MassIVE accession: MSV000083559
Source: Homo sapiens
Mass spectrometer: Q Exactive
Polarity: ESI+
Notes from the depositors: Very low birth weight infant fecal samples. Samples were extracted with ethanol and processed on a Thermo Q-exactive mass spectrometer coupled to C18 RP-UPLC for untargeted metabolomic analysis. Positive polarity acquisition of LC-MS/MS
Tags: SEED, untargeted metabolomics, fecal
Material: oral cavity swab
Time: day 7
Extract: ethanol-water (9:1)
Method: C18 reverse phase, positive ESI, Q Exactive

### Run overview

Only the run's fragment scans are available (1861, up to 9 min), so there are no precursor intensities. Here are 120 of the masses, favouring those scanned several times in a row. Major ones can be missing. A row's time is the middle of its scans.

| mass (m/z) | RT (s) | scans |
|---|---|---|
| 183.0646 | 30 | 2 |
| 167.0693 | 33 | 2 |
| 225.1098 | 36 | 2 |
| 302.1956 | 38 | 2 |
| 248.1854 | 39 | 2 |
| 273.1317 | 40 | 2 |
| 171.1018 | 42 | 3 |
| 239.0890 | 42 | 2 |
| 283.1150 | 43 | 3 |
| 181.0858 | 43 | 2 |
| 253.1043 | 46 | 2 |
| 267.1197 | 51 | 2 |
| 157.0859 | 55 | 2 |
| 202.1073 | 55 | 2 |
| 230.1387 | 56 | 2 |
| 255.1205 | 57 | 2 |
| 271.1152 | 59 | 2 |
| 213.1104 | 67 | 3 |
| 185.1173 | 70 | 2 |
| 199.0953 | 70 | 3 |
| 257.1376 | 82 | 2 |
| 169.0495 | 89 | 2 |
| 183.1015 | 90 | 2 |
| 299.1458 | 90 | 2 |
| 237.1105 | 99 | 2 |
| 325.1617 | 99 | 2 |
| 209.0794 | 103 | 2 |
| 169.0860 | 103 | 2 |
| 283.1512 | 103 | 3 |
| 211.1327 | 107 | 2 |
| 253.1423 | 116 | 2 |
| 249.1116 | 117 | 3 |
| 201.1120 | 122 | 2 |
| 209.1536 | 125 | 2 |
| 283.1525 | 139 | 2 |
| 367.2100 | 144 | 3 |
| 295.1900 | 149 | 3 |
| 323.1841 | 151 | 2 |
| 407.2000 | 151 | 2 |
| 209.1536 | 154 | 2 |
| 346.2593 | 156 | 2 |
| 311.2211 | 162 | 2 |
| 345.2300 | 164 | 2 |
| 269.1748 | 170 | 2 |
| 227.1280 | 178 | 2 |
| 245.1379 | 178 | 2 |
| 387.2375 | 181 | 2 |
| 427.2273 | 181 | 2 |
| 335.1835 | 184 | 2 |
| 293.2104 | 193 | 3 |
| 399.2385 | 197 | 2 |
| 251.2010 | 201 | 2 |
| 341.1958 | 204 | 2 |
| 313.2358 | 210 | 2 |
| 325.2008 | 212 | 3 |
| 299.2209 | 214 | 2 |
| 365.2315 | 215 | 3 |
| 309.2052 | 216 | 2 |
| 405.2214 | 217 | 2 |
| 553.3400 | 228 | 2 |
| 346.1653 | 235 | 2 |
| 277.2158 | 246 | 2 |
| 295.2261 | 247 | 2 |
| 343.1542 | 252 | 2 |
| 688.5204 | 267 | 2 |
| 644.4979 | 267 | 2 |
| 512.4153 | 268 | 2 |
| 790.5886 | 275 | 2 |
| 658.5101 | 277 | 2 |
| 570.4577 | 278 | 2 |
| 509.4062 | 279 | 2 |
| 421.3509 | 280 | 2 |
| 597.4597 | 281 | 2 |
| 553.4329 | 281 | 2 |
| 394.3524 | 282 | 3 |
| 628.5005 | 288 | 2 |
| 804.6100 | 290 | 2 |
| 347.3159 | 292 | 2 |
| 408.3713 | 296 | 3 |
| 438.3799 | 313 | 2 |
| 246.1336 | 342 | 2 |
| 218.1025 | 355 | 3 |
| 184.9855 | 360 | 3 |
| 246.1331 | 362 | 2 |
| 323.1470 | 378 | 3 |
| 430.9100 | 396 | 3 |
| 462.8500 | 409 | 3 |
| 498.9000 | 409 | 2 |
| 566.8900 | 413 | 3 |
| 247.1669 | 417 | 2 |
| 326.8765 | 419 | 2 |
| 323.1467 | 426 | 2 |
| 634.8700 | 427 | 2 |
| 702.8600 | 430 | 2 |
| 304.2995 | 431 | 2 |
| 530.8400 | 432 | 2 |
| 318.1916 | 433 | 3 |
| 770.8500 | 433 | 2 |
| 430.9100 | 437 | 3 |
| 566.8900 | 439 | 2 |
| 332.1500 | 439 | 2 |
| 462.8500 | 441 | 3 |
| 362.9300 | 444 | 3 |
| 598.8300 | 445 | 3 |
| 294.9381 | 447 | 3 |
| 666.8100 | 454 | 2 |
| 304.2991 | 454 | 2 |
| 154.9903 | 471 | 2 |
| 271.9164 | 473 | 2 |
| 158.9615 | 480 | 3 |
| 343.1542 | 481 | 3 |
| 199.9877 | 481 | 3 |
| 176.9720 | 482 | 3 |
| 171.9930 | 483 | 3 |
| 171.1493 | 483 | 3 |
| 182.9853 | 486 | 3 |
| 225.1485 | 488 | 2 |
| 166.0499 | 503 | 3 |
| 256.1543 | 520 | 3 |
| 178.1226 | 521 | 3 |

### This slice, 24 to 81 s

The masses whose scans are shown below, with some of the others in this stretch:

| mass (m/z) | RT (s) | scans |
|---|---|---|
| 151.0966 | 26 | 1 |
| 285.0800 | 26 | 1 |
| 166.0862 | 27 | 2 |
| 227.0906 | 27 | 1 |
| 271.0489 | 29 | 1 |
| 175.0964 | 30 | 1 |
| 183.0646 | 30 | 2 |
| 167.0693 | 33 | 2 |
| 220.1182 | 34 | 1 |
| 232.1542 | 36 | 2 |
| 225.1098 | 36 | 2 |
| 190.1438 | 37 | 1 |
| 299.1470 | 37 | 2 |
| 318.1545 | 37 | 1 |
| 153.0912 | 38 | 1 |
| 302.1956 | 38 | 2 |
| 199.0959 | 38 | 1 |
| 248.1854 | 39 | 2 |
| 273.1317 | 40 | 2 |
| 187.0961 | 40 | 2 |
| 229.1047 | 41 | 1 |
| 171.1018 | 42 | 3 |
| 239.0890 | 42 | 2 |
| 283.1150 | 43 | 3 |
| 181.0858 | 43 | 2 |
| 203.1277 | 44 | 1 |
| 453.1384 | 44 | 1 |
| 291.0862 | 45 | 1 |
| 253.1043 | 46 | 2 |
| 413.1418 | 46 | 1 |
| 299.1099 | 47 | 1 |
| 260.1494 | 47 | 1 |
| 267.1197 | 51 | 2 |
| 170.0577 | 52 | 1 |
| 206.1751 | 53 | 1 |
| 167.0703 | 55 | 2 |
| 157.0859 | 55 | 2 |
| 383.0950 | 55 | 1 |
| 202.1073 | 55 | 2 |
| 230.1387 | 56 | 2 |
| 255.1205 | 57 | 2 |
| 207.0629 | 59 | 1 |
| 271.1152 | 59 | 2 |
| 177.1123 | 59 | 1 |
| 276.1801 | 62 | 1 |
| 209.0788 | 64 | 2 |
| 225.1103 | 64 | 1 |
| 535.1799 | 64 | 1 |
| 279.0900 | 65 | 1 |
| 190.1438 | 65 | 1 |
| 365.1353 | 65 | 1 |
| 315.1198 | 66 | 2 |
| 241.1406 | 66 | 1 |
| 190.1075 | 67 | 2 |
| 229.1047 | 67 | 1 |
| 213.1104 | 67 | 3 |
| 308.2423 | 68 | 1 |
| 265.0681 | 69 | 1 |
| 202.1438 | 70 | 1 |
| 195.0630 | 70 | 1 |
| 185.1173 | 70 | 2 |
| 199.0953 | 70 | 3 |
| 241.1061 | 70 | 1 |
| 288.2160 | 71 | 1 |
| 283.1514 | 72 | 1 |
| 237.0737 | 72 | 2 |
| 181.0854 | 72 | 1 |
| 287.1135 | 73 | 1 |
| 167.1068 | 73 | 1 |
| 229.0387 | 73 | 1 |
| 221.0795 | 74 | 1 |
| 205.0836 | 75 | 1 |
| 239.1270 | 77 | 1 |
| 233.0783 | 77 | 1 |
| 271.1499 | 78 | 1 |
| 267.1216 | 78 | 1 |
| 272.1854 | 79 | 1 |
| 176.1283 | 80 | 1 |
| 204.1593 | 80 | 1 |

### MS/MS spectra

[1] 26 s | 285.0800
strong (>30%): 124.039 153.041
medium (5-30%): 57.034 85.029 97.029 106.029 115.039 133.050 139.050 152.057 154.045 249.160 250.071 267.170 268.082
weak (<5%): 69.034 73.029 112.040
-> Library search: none. Formula: undetermined. Small ions: 115.039 C5H7O3+, 85.029 C4H5O2+, 57.034 C3H5O+.

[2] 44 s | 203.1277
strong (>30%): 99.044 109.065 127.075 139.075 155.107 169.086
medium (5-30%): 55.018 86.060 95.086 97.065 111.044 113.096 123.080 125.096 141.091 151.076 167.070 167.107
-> Likely formula C10H18O4 ([M+H]+, ion C10H19O4+). Estimated probability 0.83.
Peak assignments:
  169.086: C9H13O3+
  167.107: C10H15O2+ (2 H2O lost)
  155.107: C9H15O2+ (CH4O2 lost)
  151.076: C9H11O2+
  141.091: C8H13O2+ (C2H6O2 lost)
  139.075: C8H11O2+
  127.075: C7H11O2+ (C3H8O2 lost)
  113.096: C7H13O+ (C3H6O3 lost)
  111.044: C6H7O2+
  109.065: C7H9O+
  99.044: C5H7O2+
  97.065: C6H9O+
  95.086: C7H11+
  55.018: C3H3O+

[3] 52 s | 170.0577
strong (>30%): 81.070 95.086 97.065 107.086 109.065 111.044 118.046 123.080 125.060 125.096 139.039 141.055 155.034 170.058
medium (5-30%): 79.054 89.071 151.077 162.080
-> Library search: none. Formula: undetermined. Small ions: 89.071 C3H9N2O+, 79.054 C6H7+.

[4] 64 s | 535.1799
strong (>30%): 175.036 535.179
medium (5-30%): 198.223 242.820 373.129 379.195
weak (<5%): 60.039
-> Tentatively O=[N+]([O-])c1cn2c(n1)OC(COc1ccc(N3CCC(OCc4ccc(OC(F)(F)F)cc4)CC3)cc1)C2 (C25H25F3N4O6, [M+H]+). This scan alone may not settle the call. Estimated probability 0.58.
Peak assignments:
  535.179: precursor
  373.129: C19H16F3N4O+
Candidates for C25H25F3N4O6 [M+H]+, with the chance of each:
  O=[N+]([O-])c1cn2c(n1)OC(COc1ccc(N3CCC(OCc4ccc(OC(F)(F)F)cc4)CC3)cc1)C2: 0.58
  not listed: 0.42

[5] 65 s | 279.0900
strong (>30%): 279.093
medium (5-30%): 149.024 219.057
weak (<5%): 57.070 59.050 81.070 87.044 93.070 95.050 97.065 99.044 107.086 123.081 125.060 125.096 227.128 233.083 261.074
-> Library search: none. Tentative formulas, best first: C14H16ClN2O2+ 0.64. The first would be C14H15ClN2O2 as [M+H]+. Under C14H16ClN2O2+: assigned ions: 233.083 C13H14ClN2+, 219.057 C13H12ClO+, 125.060 C7H9O2+, 107.086 C8H11+, 99.044 C5H7O2+, 97.065 C6H9O+, 95.050 C6H7O+, 93.070 C7H9+, 87.044 C4H7O2+, 81.070 C6H9+, 59.050 C3H7O+, 57.070 C4H9+.

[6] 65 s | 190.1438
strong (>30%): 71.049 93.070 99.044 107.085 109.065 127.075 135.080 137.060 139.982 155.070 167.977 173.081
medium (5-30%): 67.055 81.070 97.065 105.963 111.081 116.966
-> Best ion formula, uncertain: C9H20NO3+. Some main peaks are unassigned, so the spectrum may be mixed.

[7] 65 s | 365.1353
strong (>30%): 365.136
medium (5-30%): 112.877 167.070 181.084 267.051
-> Best ion formula, uncertain: C20H22NaO5+. Estimated probability 0.52.
Peak assignments:
  365.136: precursor
  181.084: C8H14NaO3+
  167.070: C9H11O3+

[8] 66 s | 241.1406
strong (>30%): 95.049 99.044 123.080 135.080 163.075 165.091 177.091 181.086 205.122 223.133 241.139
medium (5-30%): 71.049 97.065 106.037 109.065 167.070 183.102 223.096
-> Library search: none. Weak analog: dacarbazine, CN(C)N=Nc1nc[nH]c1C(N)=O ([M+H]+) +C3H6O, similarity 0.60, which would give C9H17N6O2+. Formula: undetermined.

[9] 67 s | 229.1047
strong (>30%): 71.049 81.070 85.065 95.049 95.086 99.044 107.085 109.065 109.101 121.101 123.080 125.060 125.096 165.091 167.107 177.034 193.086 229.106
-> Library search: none. Formula: undetermined.

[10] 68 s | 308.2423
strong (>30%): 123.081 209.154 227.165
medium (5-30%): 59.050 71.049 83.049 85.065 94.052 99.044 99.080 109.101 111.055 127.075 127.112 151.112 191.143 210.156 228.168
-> Likely formula C15H30O5 ([M+NH4]+, ion C15H34NO5+). Estimated probability 0.76.
Peak assignments:
  227.165: C13H23O3+
  209.154: C13H21O2+
  191.143: C13H19O+
  151.112: C10H15O+
  127.112: C8H15O+
  127.075: C7H11O2+
  109.101: C8H13+
  99.080: C6H11O+
  99.044: C5H7O2+
  85.065: C5H9O+
  83.049: C5H7O+
  71.049: C4H7O+
  59.050: C3H7O+

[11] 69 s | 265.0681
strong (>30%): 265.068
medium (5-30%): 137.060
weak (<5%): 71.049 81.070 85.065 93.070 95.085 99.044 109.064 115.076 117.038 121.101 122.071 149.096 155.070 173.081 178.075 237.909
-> Likely formula C11H14O6 ([M+Na]+, ion C11H14NaO6+). This scan alone may not settle the call. Estimated probability 0.73.
Peak assignments:
  265.068: precursor
  173.081: C8H13O4+ (C3HNaO2 lost)
  155.070: C8H11O3+
  137.060: C8H9O2+
  115.076: C6H11O2+
  109.064: C7H9O+
  99.044: C5H7O2+
  95.085: C7H11+
  93.070: C7H9+
  85.065: C5H9O+
  81.070: C6H9+
  71.049: C4H7O+

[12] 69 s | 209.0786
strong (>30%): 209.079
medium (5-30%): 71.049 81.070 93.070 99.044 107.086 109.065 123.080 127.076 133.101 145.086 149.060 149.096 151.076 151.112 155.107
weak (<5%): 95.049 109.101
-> Likely formula C9H14O4 ([M+Na]+, ion C9H14NaO4+). This ion alone may not settle the call. Estimated probability 0.86.
Peak assignments:
  209.079: precursor
  151.076: C9H11O2+
  149.060: C9H9O2+
  145.086: C7H13O3+ (C2HNaO lost)
  127.076: C7H11O2+ (C2H3NaO2 lost)
  109.065: C7H9O+
  107.086: C8H11+
  99.044: C5H7O2+
  95.049: C6H7O+
  93.070: C7H9+
  81.070: C6H9+
  71.049: C4H7O+

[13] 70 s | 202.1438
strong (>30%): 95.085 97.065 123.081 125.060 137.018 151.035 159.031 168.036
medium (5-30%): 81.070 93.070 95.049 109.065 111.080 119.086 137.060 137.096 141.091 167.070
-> Likely formula C10H16O3 ([M+NH4]+, ion C10H20NO3+). Estimated probability 0.81.
Peak assignments:
  141.091: C8H13O2+ (C2H7NO lost)
  137.096: C9H13O+
  125.060: C7H9O2+
  119.086: C9H11+
  111.080: C7H11O+ (C3H9NO2 lost)
  109.065: C7H9O+
  97.065: C6H9O+
  95.085: C7H11+
  95.049: C6H7O+
  93.070: C7H9+
  81.070: C6H9+

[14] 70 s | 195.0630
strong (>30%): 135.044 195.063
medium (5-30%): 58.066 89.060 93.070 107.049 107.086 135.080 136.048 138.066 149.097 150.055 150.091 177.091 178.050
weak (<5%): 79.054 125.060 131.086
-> Best ion formula, uncertain: C8H12NaO4+. This scan alone may not settle the call. Estimated probability 0.77.
Peak assignments:
  195.063: precursor
  135.044: C8H7O2+
  125.060: C7H9O2+ (CH3NaO2 lost)
  107.049: C7H7O+
  93.070: C7H9+
  89.060: C4H9O2+
  79.054: C6H7+

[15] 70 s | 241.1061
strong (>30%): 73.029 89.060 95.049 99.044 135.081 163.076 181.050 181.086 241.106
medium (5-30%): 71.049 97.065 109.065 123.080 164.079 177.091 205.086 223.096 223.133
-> Best ion formula, uncertain: C12H17O5+. This scan alone may not settle the call. Estimated probability 0.53.
Peak assignments:
  241.106: precursor
  223.096: C12H15O4+ (H2O lost)
  205.086: C12H13O3+ (2 H2O lost)
  181.086: C10H13O3+ (C2H4O2 lost)
  181.050: C9H9O4+ (C3H8O lost)
  177.091: C11H13O2+ (CH2O2 + H2O lost)
  163.076: C10H11O2+ (C2H6O3 lost)
  135.081: C9H11O+
  109.065: C7H9O+
  99.044: C5H7O2+
  97.065: C6H9O+
  95.049: C6H7O+
  89.060: C4H9O2+
  73.029: C3H5O2+
  71.049: C4H7O+

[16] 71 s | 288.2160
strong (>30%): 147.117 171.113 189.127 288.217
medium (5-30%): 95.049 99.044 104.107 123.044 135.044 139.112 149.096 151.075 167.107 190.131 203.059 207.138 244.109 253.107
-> Best ion formula, uncertain: C15H30NO4+. This scan alone may not settle the call. Estimated probability 0.73.
Peak assignments:
  288.217: precursor
  207.138: C13H19O2+
  189.127: C13H17O+
  151.075: C9H11O2+
  149.096: C10H13O+
  147.117: C11H15+
  139.112: C9H15O+
  135.044: C8H7O2+
  123.044: C7H7O2+
  104.107: C5H14NO+
  99.044: C5H7O2+
  95.049: C6H7O+

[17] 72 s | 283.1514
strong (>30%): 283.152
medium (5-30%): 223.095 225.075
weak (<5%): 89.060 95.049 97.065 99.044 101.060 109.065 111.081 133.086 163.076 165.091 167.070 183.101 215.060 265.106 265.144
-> Likely formula C13H24O5 ([M+Na]+, ion C13H24NaO5+). Estimated probability 0.76.
Peak assignments:
  283.152: precursor
  225.075: C9H14NaO5+ (C4H10 lost)
  223.095: C10H16NaO4+ (C3H8O lost)
  165.091: C10H13O2+
  163.076: C10H11O2+
  133.086: C6H13O3+
  111.081: C7H11O+
  109.065: C7H9O+
  101.060: C5H9O2+
  99.044: C5H7O2+
  97.065: C6H9O+
  95.049: C6H7O+
  89.060: C4H9O2+

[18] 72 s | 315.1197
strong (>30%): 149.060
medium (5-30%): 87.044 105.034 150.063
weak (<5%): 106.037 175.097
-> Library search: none. Tentative formulas, best first: C13H19N2O7+ 0.25. Small ions: 87.044 C4H7O2+.

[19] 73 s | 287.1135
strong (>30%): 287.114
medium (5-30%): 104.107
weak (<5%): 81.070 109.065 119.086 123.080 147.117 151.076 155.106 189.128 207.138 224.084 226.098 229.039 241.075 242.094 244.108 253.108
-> Best ion formula, uncertain: C14H15N4O3+. The call may need more than this one scan.

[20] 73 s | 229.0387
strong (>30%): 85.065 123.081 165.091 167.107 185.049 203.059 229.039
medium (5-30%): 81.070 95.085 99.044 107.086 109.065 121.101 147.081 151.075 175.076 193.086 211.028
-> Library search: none. Formula: undetermined. Neutral losses: H2O to 211.028, CO2 to 185.049. Small ions: 81.070 C6H9+.

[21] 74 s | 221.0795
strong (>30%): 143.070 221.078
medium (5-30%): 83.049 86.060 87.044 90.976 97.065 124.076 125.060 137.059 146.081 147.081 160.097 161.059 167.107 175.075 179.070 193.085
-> Best ion formula, uncertain: C10H14NaO4+. Estimated probability 0.61.
Peak assignments:
  221.078: precursor
  179.070: C10H11O3+
  161.059: C10H9O2+
  147.081: C10H11O+
  143.070: C7H11O3+ (C3H3NaO lost)
  137.059: C8H9O2+ (C2H5NaO2 lost)
  125.060: C7H9O2+ (C3H5NaO2 lost)
  97.065: C6H9O+
  87.044: C4H7O2+
  83.049: C5H7O+
Candidates for C10H14O4 [M+Na]+, with the chance of each:
  3,4-diacetylhexane-2,5-dione, CC(=O)C(C(C)=O)C(C(C)=O)C(C)=O: 0.10
  not listed: 0.90

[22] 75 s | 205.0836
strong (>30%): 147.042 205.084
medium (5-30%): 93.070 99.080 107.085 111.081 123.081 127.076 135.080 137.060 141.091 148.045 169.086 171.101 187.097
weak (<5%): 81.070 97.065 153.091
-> Best ion formula, uncertain: C10H14NaO3+. Estimated probability 0.65.
Peak assignments:
  205.084: precursor
  169.086: C9H13O3+ (CHNa lost)
  153.091: C9H13O2+ (CHNaO lost)
  147.042: C7H8NaO2+ (C3H6O lost)
  141.091: C8H13O2+ (C2HNaO lost)
  137.060: C8H9O2+ (C2H5NaO lost)
  135.080: C9H11O+ (CH3NaO2 lost)
  127.076: C7H11O2+ (C3H3NaO lost)
  111.081: C7H11O+ (C3H3NaO2 lost)
  107.085: C8H11+ (C2H3NaO3 lost)
  99.080: C6H11O+
  93.070: C7H9+
Candidates for C10H14O3 [M+Na]+, with the chance of each:
  2,2,6-trimethyl-7,7a-dihydro-3aH-1,3-benzodioxol-4-one, CC1=CC(=O)C2OC(C)(C)OC2C1: 0.05
  2,2-dimethyl-4,4a,8,8a-tetrahydro-1,3-benzodioxin-5-one, CC1(C)OCC2C(=O)C=CCC2O1: 0.04
  2,2,3a-trimethyl-4,7a-dihydro-1,3-benzodioxol-5-one, CC1(C)OC2C=CC(=O)CC2(C)O1: 0.03
  not listed: 0.88

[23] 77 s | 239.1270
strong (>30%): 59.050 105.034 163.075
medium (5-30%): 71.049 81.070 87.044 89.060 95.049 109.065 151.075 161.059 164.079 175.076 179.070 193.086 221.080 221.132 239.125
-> Best ion formula, uncertain: C13H19O4+. Estimated probability 0.63.
Peak assignments:
  193.086: C11H13O3+ (C2H6O lost)
  179.070: C10H11O3+ (C3H8O lost)
  175.076: C11H11O2+
  163.075: C10H11O2+ (C3H8O2 lost)
  161.059: C10H9O2+
  151.075: C9H11O2+ (C4H8O2 lost)
  109.065: C7H9O+
  105.034: C7H5O+
  95.049: C6H7O+
  89.060: C4H9O2+
  87.044: C4H7O2+
  81.070: C6H9+
  71.049: C4H7O+
  59.050: C3H7O+

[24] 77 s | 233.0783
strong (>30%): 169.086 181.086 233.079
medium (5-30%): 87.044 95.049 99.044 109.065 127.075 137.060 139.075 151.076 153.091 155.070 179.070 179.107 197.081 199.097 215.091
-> Best ion formula, uncertain: C11H14NaO4+. This scan alone may not settle the call. Estimated probability 0.87.
Peak assignments:
  233.079: precursor
  197.081: C10H13O4+ (CHNa lost)
  181.086: C10H13O3+ (CHNaO lost)
  179.070: C10H11O3+ (CH3NaO lost)
  169.086: C9H13O3+ (C2HNaO lost)
  155.070: C8H11O3+ (C3H3NaO lost)
  153.091: C9H13O2+ (C2HNaO2 lost)
  151.076: C9H11O2+ (C2H3NaO2 lost)
  139.075: C8H11O2+ (C3H3NaO2 lost)
  137.060: C8H9O2+ (C3H5NaO2 lost)
  127.075: C7H11O2+
  109.065: C7H9O+
  99.044: C5H7O2+
  95.049: C6H7O+
  87.044: C4H7O2+

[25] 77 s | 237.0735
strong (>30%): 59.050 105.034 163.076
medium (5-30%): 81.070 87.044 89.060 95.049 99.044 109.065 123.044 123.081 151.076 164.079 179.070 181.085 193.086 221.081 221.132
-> Best ion formula, uncertain: C10H14NaO5+. Estimated probability 0.56.
Peak assignments:
  179.070: C10H11O3+
  163.076: C10H11O2+
  151.076: C9H11O2+ (CH3NaO3 lost)
  123.044: C7H7O2+
  109.065: C7H9O+
  105.034: C7H5O+
  99.044: C5H7O2+
  95.049: C6H7O+
  89.060: C4H9O2+
  87.044: C4H7O2+
  81.070: C6H9+
  59.050: C3H7O+

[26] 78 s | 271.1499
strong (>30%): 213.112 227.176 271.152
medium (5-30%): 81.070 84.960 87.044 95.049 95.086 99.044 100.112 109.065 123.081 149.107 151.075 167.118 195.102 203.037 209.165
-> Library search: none. Formula: undetermined. Small ions: 95.086 C7H11+, 87.044 C4H7O2+, 81.070 C6H9+.

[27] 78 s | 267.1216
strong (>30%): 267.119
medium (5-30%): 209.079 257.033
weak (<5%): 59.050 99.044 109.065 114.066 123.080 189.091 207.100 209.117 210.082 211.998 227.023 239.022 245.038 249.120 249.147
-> Likely formula C12H20O5 ([M+Na]+, ion C12H20NaO5+). This scan alone may not settle the call. Estimated probability 0.86.
Peak assignments:
  267.119: precursor
  209.117: C12H17O3+
  209.079: C9H14NaO4+ (C3H6O lost)
  207.100: C10H16NaO3+ (C2H4O2 lost)
  189.091: C12H13O2+
  109.065: C7H9O+
  99.044: C5H7O2+
  59.050: C3H7O+

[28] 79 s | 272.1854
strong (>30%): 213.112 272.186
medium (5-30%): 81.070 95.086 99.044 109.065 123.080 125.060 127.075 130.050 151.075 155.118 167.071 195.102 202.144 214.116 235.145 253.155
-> Likely formula C14H26NO4 ([M]+, ion C14H26NO4+). Estimated probability 0.82.
Peak assignments:
  272.186: precursor
  213.112: C11H17O4+ (C3H9N lost)
  202.144: C10H20NO3+ (C4H6O lost)
  195.102: C11H15O3+
  130.050: C5H8NO3+
  127.075: C7H11O2+
  125.060: C7H9O2+
  109.065: C7H9O+
  99.044: C5H7O2+
  95.086: C7H11+
  81.070: C6H9+

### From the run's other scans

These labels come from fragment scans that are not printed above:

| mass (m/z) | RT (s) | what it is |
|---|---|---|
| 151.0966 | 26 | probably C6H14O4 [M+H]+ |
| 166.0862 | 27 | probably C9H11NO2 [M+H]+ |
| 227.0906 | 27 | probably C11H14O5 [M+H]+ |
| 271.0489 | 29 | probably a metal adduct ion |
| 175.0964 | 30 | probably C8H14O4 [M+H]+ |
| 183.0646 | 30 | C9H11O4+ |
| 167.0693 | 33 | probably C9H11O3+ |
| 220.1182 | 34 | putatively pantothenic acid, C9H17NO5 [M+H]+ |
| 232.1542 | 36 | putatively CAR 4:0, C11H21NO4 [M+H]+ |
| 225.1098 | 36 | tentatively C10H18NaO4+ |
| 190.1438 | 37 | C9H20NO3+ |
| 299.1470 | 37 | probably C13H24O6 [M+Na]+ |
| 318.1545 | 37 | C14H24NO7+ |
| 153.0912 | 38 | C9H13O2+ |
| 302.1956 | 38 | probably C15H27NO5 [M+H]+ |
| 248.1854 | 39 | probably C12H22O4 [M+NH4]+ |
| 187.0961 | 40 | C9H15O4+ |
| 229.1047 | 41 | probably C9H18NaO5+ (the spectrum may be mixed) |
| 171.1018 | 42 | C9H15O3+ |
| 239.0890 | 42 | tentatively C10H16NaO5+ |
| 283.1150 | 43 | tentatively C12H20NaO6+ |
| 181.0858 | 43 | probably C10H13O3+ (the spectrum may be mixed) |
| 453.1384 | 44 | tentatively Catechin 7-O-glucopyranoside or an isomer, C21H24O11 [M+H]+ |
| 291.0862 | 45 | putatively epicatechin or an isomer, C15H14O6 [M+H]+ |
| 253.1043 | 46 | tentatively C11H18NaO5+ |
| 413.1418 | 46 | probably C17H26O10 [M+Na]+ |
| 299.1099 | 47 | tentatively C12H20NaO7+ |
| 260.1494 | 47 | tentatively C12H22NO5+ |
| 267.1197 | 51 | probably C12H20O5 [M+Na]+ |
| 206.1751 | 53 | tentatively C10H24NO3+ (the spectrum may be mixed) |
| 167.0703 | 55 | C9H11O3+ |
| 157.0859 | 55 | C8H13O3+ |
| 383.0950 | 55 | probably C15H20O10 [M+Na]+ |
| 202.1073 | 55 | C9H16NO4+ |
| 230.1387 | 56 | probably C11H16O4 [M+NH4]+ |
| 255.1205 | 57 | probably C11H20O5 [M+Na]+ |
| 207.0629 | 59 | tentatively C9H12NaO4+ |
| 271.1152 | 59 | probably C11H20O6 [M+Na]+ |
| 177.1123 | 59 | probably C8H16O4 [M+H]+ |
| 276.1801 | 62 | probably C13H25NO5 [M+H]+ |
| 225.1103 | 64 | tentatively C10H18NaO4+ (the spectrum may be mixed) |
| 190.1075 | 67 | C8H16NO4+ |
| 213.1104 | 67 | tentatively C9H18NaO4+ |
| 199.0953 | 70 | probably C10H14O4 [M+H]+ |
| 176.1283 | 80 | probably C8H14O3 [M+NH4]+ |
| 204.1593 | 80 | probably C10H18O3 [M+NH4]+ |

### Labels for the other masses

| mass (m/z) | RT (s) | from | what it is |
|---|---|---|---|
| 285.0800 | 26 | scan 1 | unknown |
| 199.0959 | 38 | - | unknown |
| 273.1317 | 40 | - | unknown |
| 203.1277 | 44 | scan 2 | probably C10H18O4 [M+H]+ |
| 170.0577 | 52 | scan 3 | unknown |
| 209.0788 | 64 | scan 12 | probably C9H14O4 [M+Na]+ |
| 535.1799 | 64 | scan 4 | tentatively O=[N+]([O-])c1cn2c(n1)OC(COc1ccc(N3CCC(OCc4ccc(OC(F)(F)F)cc4)CC3)cc1)C2, C25H25F3N4O6 [M+H]+ |
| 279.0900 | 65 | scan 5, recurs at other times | unknown (perhaps background, or a peak's tail) |
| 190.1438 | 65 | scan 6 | tentatively C9H20NO3+ (the spectrum may be mixed) |
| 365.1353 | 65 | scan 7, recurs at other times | tentatively C20H22NaO5+ (perhaps background, or a peak's tail) |
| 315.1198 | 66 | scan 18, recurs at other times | unknown (perhaps background, or a peak's tail) |
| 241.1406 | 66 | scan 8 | unknown |
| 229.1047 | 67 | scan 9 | unknown |
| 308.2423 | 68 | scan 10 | probably C15H30O5 [M+NH4]+ |
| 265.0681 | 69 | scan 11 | probably C11H14O6 [M+Na]+ |
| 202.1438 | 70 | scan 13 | probably C10H16O3 [M+NH4]+ |
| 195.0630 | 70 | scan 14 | tentatively C8H12NaO4+ |
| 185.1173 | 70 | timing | probably [M+H]+ of the molecule that gives 202.1438 (C10H16O3) |
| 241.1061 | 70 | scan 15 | tentatively C12H17O5+ |
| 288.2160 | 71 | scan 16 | tentatively C15H30NO4+ |
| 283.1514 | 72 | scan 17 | probably C13H24O5 [M+Na]+ |
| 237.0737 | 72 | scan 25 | tentatively C10H14NaO5+ |
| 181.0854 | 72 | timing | probably [M+H-H2O]+ of the molecule that gives 199.0953 (C10H14O4) |
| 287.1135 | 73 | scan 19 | tentatively C14H15N4O3+ |
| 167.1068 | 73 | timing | probably [M+H-H2O]+ of the molecule that gives 202.1438 (C10H16O3) |
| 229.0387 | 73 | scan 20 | unknown |
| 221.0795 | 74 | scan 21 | tentatively C10H14NaO4+ |
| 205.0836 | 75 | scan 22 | tentatively C10H14NaO3+ |
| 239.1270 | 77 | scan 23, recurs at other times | tentatively C13H19O4+ (perhaps background, or a peak's tail) |
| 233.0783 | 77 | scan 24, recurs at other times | tentatively C11H14NaO4+ (perhaps background, or a peak's tail) |
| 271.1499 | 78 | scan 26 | unknown |
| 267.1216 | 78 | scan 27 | probably C12H20O5 [M+Na]+ |
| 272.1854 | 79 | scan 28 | probably C14H26NO4 [M]+ |

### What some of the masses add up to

- At 70 s, 3 masses probably come from one molecule, C10H16O3: 202.1438 [M+NH4]+, 185.1173 [M+H]+ and 167.1068 [M+H-H2O]+.
- At 70 s, 2 masses probably come from one molecule, C10H14O4: 199.0953 [M+H]+ and 181.0854 [M+H-H2O]+.